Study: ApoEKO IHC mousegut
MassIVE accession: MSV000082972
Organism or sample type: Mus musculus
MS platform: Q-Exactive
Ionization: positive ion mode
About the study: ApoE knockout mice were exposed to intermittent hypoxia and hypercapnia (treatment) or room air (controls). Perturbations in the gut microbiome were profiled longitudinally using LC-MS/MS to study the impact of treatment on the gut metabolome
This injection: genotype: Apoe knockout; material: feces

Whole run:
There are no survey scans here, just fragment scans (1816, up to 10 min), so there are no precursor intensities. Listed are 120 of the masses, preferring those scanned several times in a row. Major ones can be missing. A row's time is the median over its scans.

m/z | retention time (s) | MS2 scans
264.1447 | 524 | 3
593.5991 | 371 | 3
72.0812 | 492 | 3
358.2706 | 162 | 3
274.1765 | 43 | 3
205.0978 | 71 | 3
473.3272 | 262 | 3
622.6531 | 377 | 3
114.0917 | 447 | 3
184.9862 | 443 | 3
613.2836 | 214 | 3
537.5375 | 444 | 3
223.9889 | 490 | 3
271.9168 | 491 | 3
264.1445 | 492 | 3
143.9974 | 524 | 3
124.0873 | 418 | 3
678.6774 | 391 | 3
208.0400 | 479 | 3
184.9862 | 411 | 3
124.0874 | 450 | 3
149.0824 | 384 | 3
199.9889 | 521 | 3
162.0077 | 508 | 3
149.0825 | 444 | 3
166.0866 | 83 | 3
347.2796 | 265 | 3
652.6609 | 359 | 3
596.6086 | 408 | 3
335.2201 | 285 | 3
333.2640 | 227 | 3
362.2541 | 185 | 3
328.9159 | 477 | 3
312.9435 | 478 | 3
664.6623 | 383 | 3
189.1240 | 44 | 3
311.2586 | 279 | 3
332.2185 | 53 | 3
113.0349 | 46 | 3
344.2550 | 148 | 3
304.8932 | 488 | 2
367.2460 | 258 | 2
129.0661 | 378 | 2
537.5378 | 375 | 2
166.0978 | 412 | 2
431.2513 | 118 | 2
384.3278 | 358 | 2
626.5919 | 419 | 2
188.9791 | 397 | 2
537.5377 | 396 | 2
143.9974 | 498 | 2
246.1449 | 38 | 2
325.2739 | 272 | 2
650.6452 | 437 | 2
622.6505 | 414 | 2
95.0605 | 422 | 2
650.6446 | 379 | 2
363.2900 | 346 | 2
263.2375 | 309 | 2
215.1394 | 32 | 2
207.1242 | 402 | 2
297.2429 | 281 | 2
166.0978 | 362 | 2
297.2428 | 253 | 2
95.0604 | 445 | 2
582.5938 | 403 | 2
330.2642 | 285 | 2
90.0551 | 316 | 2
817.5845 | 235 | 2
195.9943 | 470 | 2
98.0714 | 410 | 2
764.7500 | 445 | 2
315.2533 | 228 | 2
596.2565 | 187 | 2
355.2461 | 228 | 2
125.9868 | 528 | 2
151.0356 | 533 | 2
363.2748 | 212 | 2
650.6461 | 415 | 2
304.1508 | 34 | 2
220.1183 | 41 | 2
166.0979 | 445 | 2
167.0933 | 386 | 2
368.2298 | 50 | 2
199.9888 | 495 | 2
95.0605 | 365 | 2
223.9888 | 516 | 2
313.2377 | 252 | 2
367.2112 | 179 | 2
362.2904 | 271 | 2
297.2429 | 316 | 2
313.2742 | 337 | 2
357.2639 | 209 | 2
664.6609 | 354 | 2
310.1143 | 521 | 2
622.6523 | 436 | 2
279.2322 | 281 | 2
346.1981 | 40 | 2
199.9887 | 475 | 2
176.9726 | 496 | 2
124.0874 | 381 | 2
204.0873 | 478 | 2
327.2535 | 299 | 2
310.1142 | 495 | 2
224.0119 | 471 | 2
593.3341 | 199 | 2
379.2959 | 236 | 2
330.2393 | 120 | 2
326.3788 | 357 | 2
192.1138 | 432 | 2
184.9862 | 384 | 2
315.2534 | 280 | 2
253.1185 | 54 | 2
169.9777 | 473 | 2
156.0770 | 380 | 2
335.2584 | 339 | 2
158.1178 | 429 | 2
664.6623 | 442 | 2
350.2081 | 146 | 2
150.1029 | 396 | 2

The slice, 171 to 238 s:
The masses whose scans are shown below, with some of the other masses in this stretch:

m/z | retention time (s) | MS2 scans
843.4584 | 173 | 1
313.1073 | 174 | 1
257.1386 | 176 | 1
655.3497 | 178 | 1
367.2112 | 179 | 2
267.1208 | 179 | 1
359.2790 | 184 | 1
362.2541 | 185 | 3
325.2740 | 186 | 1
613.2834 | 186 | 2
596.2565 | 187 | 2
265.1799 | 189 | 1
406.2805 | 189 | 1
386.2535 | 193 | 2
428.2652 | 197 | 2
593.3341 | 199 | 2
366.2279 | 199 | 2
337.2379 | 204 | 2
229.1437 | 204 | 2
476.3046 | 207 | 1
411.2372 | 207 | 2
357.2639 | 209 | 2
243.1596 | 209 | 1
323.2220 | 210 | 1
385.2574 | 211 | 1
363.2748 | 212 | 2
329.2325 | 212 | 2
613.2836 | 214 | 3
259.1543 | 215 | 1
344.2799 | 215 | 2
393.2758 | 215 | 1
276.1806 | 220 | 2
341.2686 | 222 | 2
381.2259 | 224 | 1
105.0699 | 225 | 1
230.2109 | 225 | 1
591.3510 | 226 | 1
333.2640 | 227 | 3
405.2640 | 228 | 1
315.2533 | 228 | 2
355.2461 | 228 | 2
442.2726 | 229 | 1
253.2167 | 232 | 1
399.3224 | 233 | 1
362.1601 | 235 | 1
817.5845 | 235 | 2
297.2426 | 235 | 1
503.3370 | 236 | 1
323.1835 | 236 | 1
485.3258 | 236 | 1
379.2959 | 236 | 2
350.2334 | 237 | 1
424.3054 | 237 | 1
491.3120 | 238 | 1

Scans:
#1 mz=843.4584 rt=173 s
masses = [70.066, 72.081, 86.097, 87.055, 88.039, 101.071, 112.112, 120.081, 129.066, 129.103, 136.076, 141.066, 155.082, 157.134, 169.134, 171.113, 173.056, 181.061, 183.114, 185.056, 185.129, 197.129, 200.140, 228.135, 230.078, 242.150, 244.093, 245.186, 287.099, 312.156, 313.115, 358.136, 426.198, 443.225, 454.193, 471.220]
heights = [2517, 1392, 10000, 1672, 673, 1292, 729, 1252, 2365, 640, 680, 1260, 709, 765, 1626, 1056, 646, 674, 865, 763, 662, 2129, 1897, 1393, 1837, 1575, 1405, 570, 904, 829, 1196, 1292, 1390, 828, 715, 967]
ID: Small ions: 173.056 C6H9N2O4+, 171.113 C8H15N2O2+, 169.134 C9H17N2O+, 157.134 C8H17N2O+, 155.082 C7H11N2O2+, 141.066 C6H9N2O2+, 136.076 C8H10NO+, 129.103 C6H13N2O+, 129.066 C5H9N2O2+, 120.081 C8H10N+, 112.112 C7H14N+, 101.071 C4H9N2O+, 88.039 C3H6NO2+, 87.055 C3H7N2O+, 86.097 C5H12N+, 72.081 C4H10N+, 70.066 C4H8N+. Possible markers: 86.097 (leucine or isoleucine immonium), 70.066 (proline immonium).

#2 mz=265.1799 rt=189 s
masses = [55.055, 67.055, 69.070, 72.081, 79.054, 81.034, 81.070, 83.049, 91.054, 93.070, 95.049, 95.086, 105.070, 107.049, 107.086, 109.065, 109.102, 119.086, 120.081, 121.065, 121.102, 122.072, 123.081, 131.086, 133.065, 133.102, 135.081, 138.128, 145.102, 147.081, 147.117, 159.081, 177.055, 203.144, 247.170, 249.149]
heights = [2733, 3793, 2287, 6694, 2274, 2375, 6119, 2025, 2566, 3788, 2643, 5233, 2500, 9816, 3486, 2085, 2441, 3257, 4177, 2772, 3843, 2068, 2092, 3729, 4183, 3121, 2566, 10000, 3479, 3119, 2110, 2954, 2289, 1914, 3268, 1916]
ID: Mass differences fit H2O to 247.170. Small ions: 147.117 C11H15+, 145.102 C11H13+, 135.081 C9H11O+, 133.102 C10H13+, 131.086 C10H11+, 123.081 C8H11O+, 121.102 C9H13+, 121.065 C8H9O+, 119.086 C9H11+, 109.102 C8H13+, 109.065 C7H9O+, 107.086 C8H11+, 107.049 C7H7O+, 105.070 C8H9+, 95.086 C7H11+, 95.049 C6H7O+, 93.070 C7H9+, 91.054 C7H7+, 83.049 C5H7O+, 81.070 C6H9+, 81.034 C5H5O+, 79.054 C6H7+, 72.081 C4H10N+, 69.070 C5H9+, 67.055 C5H7+, 55.055 C4H7+. Possible markers: 91.054 (benzyl or tropylium).

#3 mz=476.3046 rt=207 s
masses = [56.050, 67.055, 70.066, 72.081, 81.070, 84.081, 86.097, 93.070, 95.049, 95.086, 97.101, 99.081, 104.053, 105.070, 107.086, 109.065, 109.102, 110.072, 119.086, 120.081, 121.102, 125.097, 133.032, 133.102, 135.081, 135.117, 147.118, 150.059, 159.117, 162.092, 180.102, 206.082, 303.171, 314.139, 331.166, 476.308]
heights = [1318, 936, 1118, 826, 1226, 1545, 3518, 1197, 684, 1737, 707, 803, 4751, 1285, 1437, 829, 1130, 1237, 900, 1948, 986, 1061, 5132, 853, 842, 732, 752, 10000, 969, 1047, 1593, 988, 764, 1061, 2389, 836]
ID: Small ions: 159.117 C12H15+, 147.118 C11H15+, 135.117 C10H15+, 135.081 C9H11O+, 133.102 C10H13+, 125.097 C8H13O+, 121.102 C9H13+, 120.081 C8H10N+, 119.086 C9H11+, 110.072 C5H8N3+, 109.102 C8H13+, 109.065 C7H9O+, 107.086 C8H11+, 105.070 C8H9+, 99.081 C6H11O+, 97.101 C7H13+, 95.086 C7H11+, 95.049 C6H7O+, 93.070 C7H9+, 86.097 C5H12N+, 84.081 C5H10N+, 81.070 C6H9+, 72.081 C4H10N+, 70.066 C4H8N+, 67.055 C5H7+, 56.050 C3H6N+. Possible markers: 120.081 (phenylalanine immonium), 84.081 (lysine or pipecolate immonium). Tentative formulas, best first: C24H46NO6S+, score 0.47.

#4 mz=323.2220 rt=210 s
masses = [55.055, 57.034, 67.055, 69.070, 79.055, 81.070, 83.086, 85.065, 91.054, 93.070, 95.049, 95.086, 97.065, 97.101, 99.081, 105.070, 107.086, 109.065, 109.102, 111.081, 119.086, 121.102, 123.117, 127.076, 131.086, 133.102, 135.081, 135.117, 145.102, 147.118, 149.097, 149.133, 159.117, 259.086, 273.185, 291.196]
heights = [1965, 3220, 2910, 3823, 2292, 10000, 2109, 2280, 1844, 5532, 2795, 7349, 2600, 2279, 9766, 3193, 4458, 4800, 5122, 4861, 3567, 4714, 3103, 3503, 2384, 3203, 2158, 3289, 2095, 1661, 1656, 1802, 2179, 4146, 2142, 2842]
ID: Mass differences fit CH4O to 291.196. Small ions: 159.117 C12H15+, 149.133 C11H17+, 149.097 C10H13O+, 147.118 C11H15+, 145.102 C11H13+, 135.117 C10H15+, 135.081 C9H11O+, 133.102 C10H13+, 131.086 C10H11+, 127.076 C7H11O2+, 123.117 C9H15+, 121.102 C9H13+, 119.086 C9H11+, 111.081 C7H11O+, 109.102 C8H13+, 109.065 C7H9O+, 107.086 C8H11+, 105.070 C8H9+, 99.081 C6H11O+, 97.101 C7H13+, 97.065 C6H9O+, 95.086 C7H11+, 95.049 C6H7O+, 93.070 C7H9+, 91.054 C7H7+, 85.065 C5H9O+, 83.086 C6H11+, 81.070 C6H9+, 79.055 C6H7+, 69.070 C5H9+, 67.055 C5H7+, 57.034 C3H5O+, 55.055 C4H7+. Possible markers: 91.054 (benzyl or tropylium).

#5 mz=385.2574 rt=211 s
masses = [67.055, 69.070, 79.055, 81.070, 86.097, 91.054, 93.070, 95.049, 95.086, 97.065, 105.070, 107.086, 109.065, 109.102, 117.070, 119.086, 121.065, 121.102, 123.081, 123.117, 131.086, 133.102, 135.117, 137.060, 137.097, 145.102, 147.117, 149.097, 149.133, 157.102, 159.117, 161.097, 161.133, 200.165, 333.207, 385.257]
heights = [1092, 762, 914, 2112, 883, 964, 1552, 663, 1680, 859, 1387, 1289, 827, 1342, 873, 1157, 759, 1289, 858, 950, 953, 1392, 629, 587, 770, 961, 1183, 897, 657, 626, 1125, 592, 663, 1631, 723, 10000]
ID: Small ions: 161.133 C12H17+, 159.117 C12H15+, 157.102 C12H13+, 149.133 C11H17+, 149.097 C10H13O+, 147.117 C11H15+, 145.102 C11H13+, 137.097 C9H13O+, 137.060 C8H9O2+, 135.117 C10H15+, 133.102 C10H13+, 131.086 C10H11+, 123.117 C9H15+, 123.081 C8H11O+, 121.102 C9H13+, 121.065 C8H9O+, 119.086 C9H11+, 117.070 C9H9+, 109.102 C8H13+, 109.065 C7H9O+, 107.086 C8H11+, 105.070 C8H9+, 97.065 C6H9O+, 95.086 C7H11+, 95.049 C6H7O+, 93.070 C7H9+, 91.054 C7H7+, 86.097 C5H12N+, 81.070 C6H9+, 79.055 C6H7+, 69.070 C5H9+, 67.055 C5H7+. Possible markers: 91.054 (benzyl or tropylium), 86.097 (leucine or isoleucine immonium).

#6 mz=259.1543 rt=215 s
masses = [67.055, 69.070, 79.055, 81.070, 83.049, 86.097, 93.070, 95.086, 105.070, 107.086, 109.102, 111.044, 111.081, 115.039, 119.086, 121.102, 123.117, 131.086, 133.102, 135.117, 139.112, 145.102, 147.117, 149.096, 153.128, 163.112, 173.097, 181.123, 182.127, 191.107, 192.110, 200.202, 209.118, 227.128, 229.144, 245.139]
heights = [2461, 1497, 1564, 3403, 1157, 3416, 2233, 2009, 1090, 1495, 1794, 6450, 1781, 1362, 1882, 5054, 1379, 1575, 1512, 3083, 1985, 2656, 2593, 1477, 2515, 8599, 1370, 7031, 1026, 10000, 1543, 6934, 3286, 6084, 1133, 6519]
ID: Mass differences fit CH2O to 229.144, CH4O to 227.128. Small ions: 153.128 C10H17O+, 139.112 C9H15O+, 135.117 C10H15+, 123.117 C9H15+, 121.102 C9H13+, 115.039 C5H7O3+, 111.081 C7H11O+, 111.044 C6H7O2+, 109.102 C8H13+, 107.086 C8H11+, 95.086 C7H11+, 93.070 C7H9+, 86.097 C5H12N+, 83.049 C5H7O+, 81.070 C6H9+, 79.055 C6H7+, 69.070 C5H9+, 67.055 C5H7+. Possible markers: 86.097 (leucine or isoleucine immonium).

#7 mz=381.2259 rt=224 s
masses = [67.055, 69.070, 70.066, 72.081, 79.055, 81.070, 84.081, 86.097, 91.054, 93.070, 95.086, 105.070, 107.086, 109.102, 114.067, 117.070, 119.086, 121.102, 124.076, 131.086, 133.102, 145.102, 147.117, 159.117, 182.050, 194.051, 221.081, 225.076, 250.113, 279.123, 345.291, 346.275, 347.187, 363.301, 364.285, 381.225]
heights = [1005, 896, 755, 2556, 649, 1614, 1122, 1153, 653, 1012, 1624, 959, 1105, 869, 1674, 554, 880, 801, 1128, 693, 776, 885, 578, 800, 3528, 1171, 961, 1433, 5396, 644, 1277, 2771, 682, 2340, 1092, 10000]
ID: Small ions: 159.117 C12H15+, 147.117 C11H15+, 145.102 C11H13+, 133.102 C10H13+, 131.086 C10H11+, 124.076 C7H10NO+, 121.102 C9H13+, 119.086 C9H11+, 117.070 C9H9+, 114.067 C4H8N3O+, 109.102 C8H13+, 107.086 C8H11+, 105.070 C8H9+, 95.086 C7H11+, 93.070 C7H9+, 91.054 C7H7+, 86.097 C5H12N+, 84.081 C5H10N+, 81.070 C6H9+, 79.055 C6H7+, 72.081 C4H10N+, 70.066 C4H8N+, 69.070 C5H9+, 67.055 C5H7+. Possible markers: 86.097 (leucine or isoleucine immonium), 84.081 (lysine or pipecolate immonium).

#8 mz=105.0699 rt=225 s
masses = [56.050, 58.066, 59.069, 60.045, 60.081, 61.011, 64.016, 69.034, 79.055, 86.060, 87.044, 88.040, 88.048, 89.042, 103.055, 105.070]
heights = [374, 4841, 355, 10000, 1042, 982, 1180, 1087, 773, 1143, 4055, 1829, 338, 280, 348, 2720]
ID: Tentative composition C8H9+. Possibly formed in the source. Some main peaks are unassigned, so the spectrum may be mixed.

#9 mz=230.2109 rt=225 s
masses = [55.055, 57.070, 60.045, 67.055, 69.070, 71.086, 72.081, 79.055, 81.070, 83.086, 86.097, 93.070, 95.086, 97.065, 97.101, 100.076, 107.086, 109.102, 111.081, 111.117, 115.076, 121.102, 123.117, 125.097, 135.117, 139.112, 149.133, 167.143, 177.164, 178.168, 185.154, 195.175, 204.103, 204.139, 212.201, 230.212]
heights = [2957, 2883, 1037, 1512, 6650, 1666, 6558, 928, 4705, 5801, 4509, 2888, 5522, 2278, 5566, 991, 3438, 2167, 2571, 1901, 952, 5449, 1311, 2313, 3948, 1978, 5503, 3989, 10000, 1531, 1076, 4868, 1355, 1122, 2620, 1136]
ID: Likely formula C13H27NO2 ([M+H]+, ion C13H28NO2+). Likely class: Fatty Acyls.
Peaks:
230.212 = precursor
212.201 = C13H26NO+ loss of H2O
195.175 = C13H23O+ loss of H2O + NH3
185.154 = C11H21O2+ loss of C2H7N
177.164 = C13H21+ loss of 2 H2O + NH3
167.143 = C11H19O+
149.133 = C11H17+
135.117 = C10H15+
125.097 = C8H13O+
123.117 = C9H15+
121.102 = C9H13+
115.076 = C6H11O2+
111.117 = C8H15+
111.081 = C7H11O+
109.102 = C8H13+
107.086 = C8H11+
100.076 = C5H10NO+
97.101 = C7H13+
97.065 = C6H9O+
95.086 = C7H11+
93.070 = C7H9+
86.097 = C5H12N+
83.086 = C6H11+
81.070 = C6H9+
79.055 = C6H7+
72.081 = C4H10N+
71.086 = C5H11+
69.070 = C5H9+
67.055 = C5H7+
60.045 = C2H6NO+
57.070 = C4H9+
55.055 = C4H7+
Possible structures for C13H27NO2 [M+H]+ (probability):
NC(=O)CCCCCCCCCCCCO (in silico) (0.07)
13-amino-tridecanoic acid, NCCCCCCCCCCCCC(=O)O (0.05)
12-aminotridecanoic acid, CC(N)CCCCCCCCCCC(=O)O (0.05)
not listed (0.83)

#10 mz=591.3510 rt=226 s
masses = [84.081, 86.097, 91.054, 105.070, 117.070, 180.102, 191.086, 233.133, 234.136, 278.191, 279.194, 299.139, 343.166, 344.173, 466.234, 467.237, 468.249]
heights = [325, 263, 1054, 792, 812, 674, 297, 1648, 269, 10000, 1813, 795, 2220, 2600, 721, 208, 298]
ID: Small ions: 117.070 C9H9+, 105.070 C8H9+, 91.054 C7H7+.

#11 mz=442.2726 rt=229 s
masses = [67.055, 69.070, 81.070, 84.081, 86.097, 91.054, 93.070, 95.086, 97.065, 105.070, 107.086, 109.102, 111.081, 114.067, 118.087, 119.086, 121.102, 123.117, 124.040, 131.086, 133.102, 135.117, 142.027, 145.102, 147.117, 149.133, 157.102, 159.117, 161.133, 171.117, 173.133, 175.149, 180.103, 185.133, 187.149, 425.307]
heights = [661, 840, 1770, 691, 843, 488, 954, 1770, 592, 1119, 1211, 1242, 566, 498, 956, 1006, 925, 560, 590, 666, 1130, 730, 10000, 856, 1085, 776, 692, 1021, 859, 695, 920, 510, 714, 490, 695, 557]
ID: Tentative formulas, best first: C23H41NO5P+, score 0.72. If right, neutral C23H40NO5P, [M+H]+. If C23H41NO5P+: assigned product ions: 187.149 C14H19+, 185.133 C14H17+, 180.103 C10H14NO2+, 175.149 C13H19+, 173.133 C13H17+, 171.117 C13H15+, 161.133 C12H17+, 159.117 C12H15+, 157.102 C12H13+, 149.133 C11H17+, 147.117 C11H15+, 145.102 C11H13+, 142.027 C2H9NO4P+, 135.117 C10H15+, 133.102 C10H13+, 131.086 C10H11+, 124.040 C6H6NO2+, 123.117 C9H15+, 121.102 C9H13+, 119.086 C9H11+, 118.087 C5H12NO2+, 111.081 C7H11O+, 109.102 C8H13+, 107.086 C8H11+, 105.070 C8H9+, 97.065 C6H9O+, 95.086 C7H11+, 93.070 C7H9+, 91.054 C7H7+, 86.097 C5H12N+, 84.081 C5H10N+, 81.070 C6H9+, 69.070 C5H9+, 67.055 C5H7+. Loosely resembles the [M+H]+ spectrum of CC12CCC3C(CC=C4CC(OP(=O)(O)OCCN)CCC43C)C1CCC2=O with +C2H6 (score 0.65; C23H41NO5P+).

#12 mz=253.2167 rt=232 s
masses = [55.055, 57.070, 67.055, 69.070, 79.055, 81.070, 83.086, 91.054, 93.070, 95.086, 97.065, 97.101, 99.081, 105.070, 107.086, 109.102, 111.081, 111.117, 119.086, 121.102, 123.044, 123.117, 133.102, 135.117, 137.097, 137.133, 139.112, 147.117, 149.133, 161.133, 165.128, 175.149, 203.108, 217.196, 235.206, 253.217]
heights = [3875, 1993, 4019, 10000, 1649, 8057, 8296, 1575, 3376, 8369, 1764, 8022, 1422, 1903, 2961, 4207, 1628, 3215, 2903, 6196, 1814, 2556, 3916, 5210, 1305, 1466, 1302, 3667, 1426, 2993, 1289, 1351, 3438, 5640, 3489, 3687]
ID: Composition C16H29O2+; not identified further.
Peaks:
253.217 = precursor
235.206 = C16H27O+ loss of H2O
217.196 = C16H25+ loss of 2 H2O
175.149 = C13H19+
165.128 = C11H17O+ loss of C5H12O
149.133 = C11H17+
139.112 = C9H15O+
137.133 = C10H17+
137.097 = C9H13O+
135.117 = C10H15+
133.102 = C10H13+
123.117 = C9H15+
121.102 = C9H13+
119.086 = C9H11+
111.117 = C8H15+
111.081 = C7H11O+
109.102 = C8H13+
107.086 = C8H11+
105.070 = C8H9+
99.081 = C6H11O+
97.101 = C7H13+
97.065 = C6H9O+
95.086 = C7H11+
93.070 = C7H9+
91.054 = C7H7+
83.086 = C6H11+
81.070 = C6H9+
79.055 = C6H7+
69.070 = C5H9+
67.055 = C5H7+
57.070 = C4H9+
55.055 = C4H7+

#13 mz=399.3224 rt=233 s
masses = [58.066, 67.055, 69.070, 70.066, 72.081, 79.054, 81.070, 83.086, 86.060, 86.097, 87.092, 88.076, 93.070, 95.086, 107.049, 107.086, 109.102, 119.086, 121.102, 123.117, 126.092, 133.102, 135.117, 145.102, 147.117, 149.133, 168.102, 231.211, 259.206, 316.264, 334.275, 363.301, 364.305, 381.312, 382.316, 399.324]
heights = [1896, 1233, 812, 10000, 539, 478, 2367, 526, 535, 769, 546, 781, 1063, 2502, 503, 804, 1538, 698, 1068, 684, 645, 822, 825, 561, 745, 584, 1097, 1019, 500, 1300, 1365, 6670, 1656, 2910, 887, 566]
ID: Likely formula C22H42N2O4 ([M+H]+, ion C22H43N2O4+).
Peaks:
399.324 = precursor
381.312 = C22H41N2O3+ loss of H2O
363.301 = C22H39N2O2+ loss of 2 H2O
334.275 = C21H36NO2+
316.264 = C21H34NO+
168.102 = C9H14NO2+
149.133 = C11H17+
147.117 = C11H15+
145.102 = C11H13+
135.117 = C10H15+
133.102 = C10H13+
126.092 = C7H12NO+
123.117 = C9H15+
121.102 = C9H13+
119.086 = C9H11+
109.102 = C8H13+
107.086 = C8H11+
107.049 = C7H7O+
95.086 = C7H11+
93.070 = C7H9+
88.076 = C4H10NO+
87.092 = C4H11N2+
86.097 = C5H12N+
86.060 = C4H8NO+
83.086 = C6H11+
81.070 = C6H9+
79.054 = C6H7+
72.081 = C4H10N+
70.066 = C4H8N+
69.070 = C5H9+
67.055 = C5H7+
58.066 = C3H8N+

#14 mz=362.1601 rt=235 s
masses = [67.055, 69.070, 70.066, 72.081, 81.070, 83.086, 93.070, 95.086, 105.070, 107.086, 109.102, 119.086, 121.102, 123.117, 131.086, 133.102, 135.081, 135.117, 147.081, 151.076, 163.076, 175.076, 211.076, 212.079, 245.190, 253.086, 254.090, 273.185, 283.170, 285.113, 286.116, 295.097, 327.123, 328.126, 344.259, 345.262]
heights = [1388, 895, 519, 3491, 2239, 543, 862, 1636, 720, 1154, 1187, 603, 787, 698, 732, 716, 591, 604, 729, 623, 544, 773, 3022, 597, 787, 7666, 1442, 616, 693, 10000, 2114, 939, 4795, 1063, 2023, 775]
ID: Composition C19H24NO6+; not identified further.
Peaks:
327.123 = C19H19O5+ loss of H2O + NH3
295.097 = C18H15O4+
285.113 = C17H17O4+ loss of C2H7NO2
253.086 = C16H13O3+
211.076 = C14H11O2+
175.076 = C11H11O2+
163.076 = C10H11O2+
151.076 = C9H11O2+
147.081 = C10H11O+
135.117 = C10H15+
135.081 = C9H11O+
133.102 = C10H13+
131.086 = C10H11+
123.117 = C9H15+
121.102 = C9H13+
119.086 = C9H11+
109.102 = C8H13+
107.086 = C8H11+
105.070 = C8H9+
95.086 = C7H11+
93.070 = C7H9+
83.086 = C6H11+
81.070 = C6H9+
69.070 = C5H9+
67.055 = C5H7+

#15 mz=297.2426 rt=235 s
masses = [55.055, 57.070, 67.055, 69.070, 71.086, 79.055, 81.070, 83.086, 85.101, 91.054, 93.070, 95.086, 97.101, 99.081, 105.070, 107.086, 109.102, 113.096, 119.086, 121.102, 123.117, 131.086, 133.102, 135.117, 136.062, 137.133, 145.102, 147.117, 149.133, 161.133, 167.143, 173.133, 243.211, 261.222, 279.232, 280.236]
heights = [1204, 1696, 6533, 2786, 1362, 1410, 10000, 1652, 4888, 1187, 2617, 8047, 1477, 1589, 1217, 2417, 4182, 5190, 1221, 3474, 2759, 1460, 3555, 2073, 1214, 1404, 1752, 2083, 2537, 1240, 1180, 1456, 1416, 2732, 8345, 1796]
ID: A weak lead: FA 18:1;O2, C18H34O4, [M+H-H2O]+.
Peaks:
279.232 = C18H31O2+ loss of H2O
261.222 = C18H29O+ loss of 2 H2O
243.211 = C18H27+ loss of 3 H2O
167.143 = C11H19O+
161.133 = C12H17+
149.133 = C11H17+
147.117 = C11H15+
145.102 = C11H13+
137.133 = C10H17+
135.117 = C10H15+
133.102 = C10H13+
131.086 = C10H11+
123.117 = C9H15+
121.102 = C9H13+
119.086 = C9H11+
113.096 = C7H13O+
109.102 = C8H13+
107.086 = C8H11+
105.070 = C8H9+
99.081 = C6H11O+
97.101 = C7H13+
95.086 = C7H11+
93.070 = C7H9+
91.054 = C7H7+
85.101 = C6H13+
83.086 = C6H11+
81.070 = C6H9+
79.055 = C6H7+
71.086 = C5H11+
69.070 = C5H9+
67.055 = C5H7+
57.070 = C4H9+
55.055 = C4H7+

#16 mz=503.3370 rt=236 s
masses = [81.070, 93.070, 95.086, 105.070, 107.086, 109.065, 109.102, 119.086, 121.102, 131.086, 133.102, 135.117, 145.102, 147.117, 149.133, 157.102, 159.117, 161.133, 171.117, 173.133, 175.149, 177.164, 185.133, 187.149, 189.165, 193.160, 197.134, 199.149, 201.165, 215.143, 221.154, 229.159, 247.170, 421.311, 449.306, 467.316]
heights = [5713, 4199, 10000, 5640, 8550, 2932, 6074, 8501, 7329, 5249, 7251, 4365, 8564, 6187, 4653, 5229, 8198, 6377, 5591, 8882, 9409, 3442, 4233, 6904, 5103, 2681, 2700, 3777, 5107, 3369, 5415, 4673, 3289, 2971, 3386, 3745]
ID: Formula C30H46O6, ion [M+H]+. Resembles ilexgeninA (C1CC2(C(=O)O)CCC(C)C(C)(O)C2C2=CCC3C4(C)CCC(O)C(C)(C(=O)O)C4CCC3(C)C12C) but not peak for peak; possibly an isomer.
Peaks:
467.316 = C30H43O4+ loss of 2 H2O
421.311 = C29H41O2+
247.170 = C16H23O2+
221.154 = C14H21O2+
201.165 = C15H21+
199.149 = C15H19+
193.160 = C13H21O+
189.165 = C14H21+
187.149 = C14H19+
185.133 = C14H17+
177.164 = C13H21+
175.149 = C13H19+
173.133 = C13H17+
171.117 = C13H15+
161.133 = C12H17+
159.117 = C12H15+
157.102 = C12H13+
149.133 = C11H17+
147.117 = C11H15+
145.102 = C11H13+
135.117 = C10H15+
133.102 = C10H13+
131.086 = C10H11+
121.102 = C9H13+
119.086 = C9H11+
109.102 = C8H13+
107.086 = C8H11+
105.070 = C8H9+
95.086 = C7H11+
93.070 = C7H9+
81.070 = C6H9+

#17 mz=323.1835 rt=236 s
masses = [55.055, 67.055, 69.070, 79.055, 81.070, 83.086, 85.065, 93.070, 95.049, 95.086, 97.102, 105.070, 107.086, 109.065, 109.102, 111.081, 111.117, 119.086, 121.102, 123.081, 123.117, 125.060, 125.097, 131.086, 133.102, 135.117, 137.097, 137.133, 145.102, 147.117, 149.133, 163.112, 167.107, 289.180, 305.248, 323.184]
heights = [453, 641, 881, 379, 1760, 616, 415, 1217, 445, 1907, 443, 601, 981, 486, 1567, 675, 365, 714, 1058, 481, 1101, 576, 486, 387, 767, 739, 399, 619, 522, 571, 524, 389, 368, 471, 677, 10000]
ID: Likely formula C16H28O5 ([M+Na]+, ion C16H28NaO5+). Another ion of the same compound would help confirm this.
Peaks:
323.184 = precursor
167.107 = C10H15O2+
163.112 = C11H15O+
149.133 = C11H17+
147.117 = C11H15+
145.102 = C11H13+
137.133 = C10H17+
137.097 = C9H13O+
135.117 = C10H15+
133.102 = C10H13+
131.086 = C10H11+
125.097 = C8H13O+
125.060 = C7H9O2+
123.117 = C9H15+
123.081 = C8H11O+
121.102 = C9H13+
119.086 = C9H11+
111.117 = C8H15+
111.081 = C7H11O+
109.102 = C8H13+
109.065 = C7H9O+
107.086 = C8H11+
105.070 = C8H9+
97.102 = C7H13+
95.086 = C7H11+
95.049 = C6H7O+
93.070 = C7H9+
85.065 = C5H9O+
83.086 = C6H11+
81.070 = C6H9+
79.055 = C6H7+
69.070 = C5H9+
67.055 = C5H7+
55.055 = C4H7+

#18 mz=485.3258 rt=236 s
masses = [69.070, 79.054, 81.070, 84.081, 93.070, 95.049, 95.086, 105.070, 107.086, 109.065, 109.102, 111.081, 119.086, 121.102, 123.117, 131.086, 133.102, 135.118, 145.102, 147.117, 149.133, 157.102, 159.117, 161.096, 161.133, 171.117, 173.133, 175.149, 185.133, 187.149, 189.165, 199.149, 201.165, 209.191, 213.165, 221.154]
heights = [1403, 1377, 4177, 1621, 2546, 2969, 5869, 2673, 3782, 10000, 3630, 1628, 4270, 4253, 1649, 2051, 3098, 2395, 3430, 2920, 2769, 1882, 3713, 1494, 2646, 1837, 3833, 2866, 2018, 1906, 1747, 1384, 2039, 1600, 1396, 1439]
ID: Appears at about the same time as scan 16, and together they fit one molecule, C30H46O6, as [M+H]+ there and [M+H-H2O]+ here. From this scan alone: Small ions: 173.133 C13H17+, 171.117 C13H15+, 161.133 C12H17+, 159.117 C12H15+, 157.102 C12H13+, 149.133 C11H17+, 147.117 C11H15+, 145.102 C11H13+, 135.118 C10H15+, 133.102 C10H13+, 131.086 C10H11+, 123.117 C9H15+, 121.102 C9H13+, 119.086 C9H11+, 111.081 C7H11O+, 109.102 C8H13+, 109.065 C7H9O+, 107.086 C8H11+, 105.070 C8H9+, 95.086 C7H11+, 95.049 C6H7O+, 93.070 C7H9+, 84.081 C5H10N+, 81.070 C6H9+, 79.054 C6H7+, 69.070 C5H9+. Possible markers: 84.081 (lysine or pipecolate immonium).

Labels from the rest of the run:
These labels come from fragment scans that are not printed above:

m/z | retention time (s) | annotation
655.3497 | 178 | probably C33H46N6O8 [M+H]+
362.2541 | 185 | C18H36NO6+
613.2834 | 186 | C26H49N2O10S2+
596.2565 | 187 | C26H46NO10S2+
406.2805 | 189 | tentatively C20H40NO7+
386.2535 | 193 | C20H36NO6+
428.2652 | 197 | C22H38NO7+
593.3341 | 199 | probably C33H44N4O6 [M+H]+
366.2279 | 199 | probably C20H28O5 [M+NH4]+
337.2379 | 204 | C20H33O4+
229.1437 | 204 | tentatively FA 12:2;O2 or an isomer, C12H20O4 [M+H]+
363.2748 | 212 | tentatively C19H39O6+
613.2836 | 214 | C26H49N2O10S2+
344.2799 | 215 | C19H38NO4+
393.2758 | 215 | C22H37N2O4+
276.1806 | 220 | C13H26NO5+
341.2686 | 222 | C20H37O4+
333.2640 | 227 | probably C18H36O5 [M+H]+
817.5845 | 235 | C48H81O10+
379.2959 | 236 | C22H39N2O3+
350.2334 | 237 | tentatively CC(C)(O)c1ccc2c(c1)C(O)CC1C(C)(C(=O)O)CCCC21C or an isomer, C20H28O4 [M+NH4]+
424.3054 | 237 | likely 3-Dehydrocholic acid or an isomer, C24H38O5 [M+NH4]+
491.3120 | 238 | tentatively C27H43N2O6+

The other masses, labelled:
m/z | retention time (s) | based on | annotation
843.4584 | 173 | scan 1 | unknown
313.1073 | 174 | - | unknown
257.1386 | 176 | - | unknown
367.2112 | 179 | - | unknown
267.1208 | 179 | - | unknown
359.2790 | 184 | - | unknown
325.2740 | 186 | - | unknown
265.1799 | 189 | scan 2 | unknown
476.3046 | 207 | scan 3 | unknown
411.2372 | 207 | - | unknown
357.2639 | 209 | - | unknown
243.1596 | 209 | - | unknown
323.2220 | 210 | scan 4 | unknown
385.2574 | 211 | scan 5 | unknown
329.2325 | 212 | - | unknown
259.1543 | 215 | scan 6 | unknown
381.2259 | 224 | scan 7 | unknown
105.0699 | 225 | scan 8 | tentatively C8H9+ (the spectrum may be mixed)
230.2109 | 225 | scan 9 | probably C13H27NO2 [M+H]+
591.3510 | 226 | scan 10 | unknown
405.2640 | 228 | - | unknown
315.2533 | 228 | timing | probably [M+H-H2O]+ of the molecule that gives 333.2640 (C18H36O5)
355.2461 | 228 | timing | probably [M+Na]+ of the molecule that gives 333.2640 (C18H36O5)
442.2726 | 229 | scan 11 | unknown
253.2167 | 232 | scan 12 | C16H29O2+
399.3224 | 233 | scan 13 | probably C22H42N2O4 [M+H]+
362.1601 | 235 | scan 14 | C19H24NO6+
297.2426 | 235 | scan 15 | tentatively FA 18:1;O2, C18H34O4 [M+H-H2O]+
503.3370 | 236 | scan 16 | tentatively ilexgeninA or an isomer, C30H46O6 [M+H]+
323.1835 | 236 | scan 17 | probably C16H28O5 [M+Na]+
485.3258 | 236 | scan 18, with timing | probably [M+H-H2O]+ of the molecule that gives 503.3370 (tentatively ilexgeninA or an isomer)

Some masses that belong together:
- At 227 s, 3 masses probably come from one molecule, C18H36O5: 333.2640 [M+H]+, 355.2461 [M+Na]+ and 315.2533 [M+H-H2O]+.
- At 236 s, 2 masses probably come from one molecule, tentatively ilexgeninA or an isomer (C30H46O6): 503.3370 [M+H]+ and 485.3258 [M+H-H2O]+.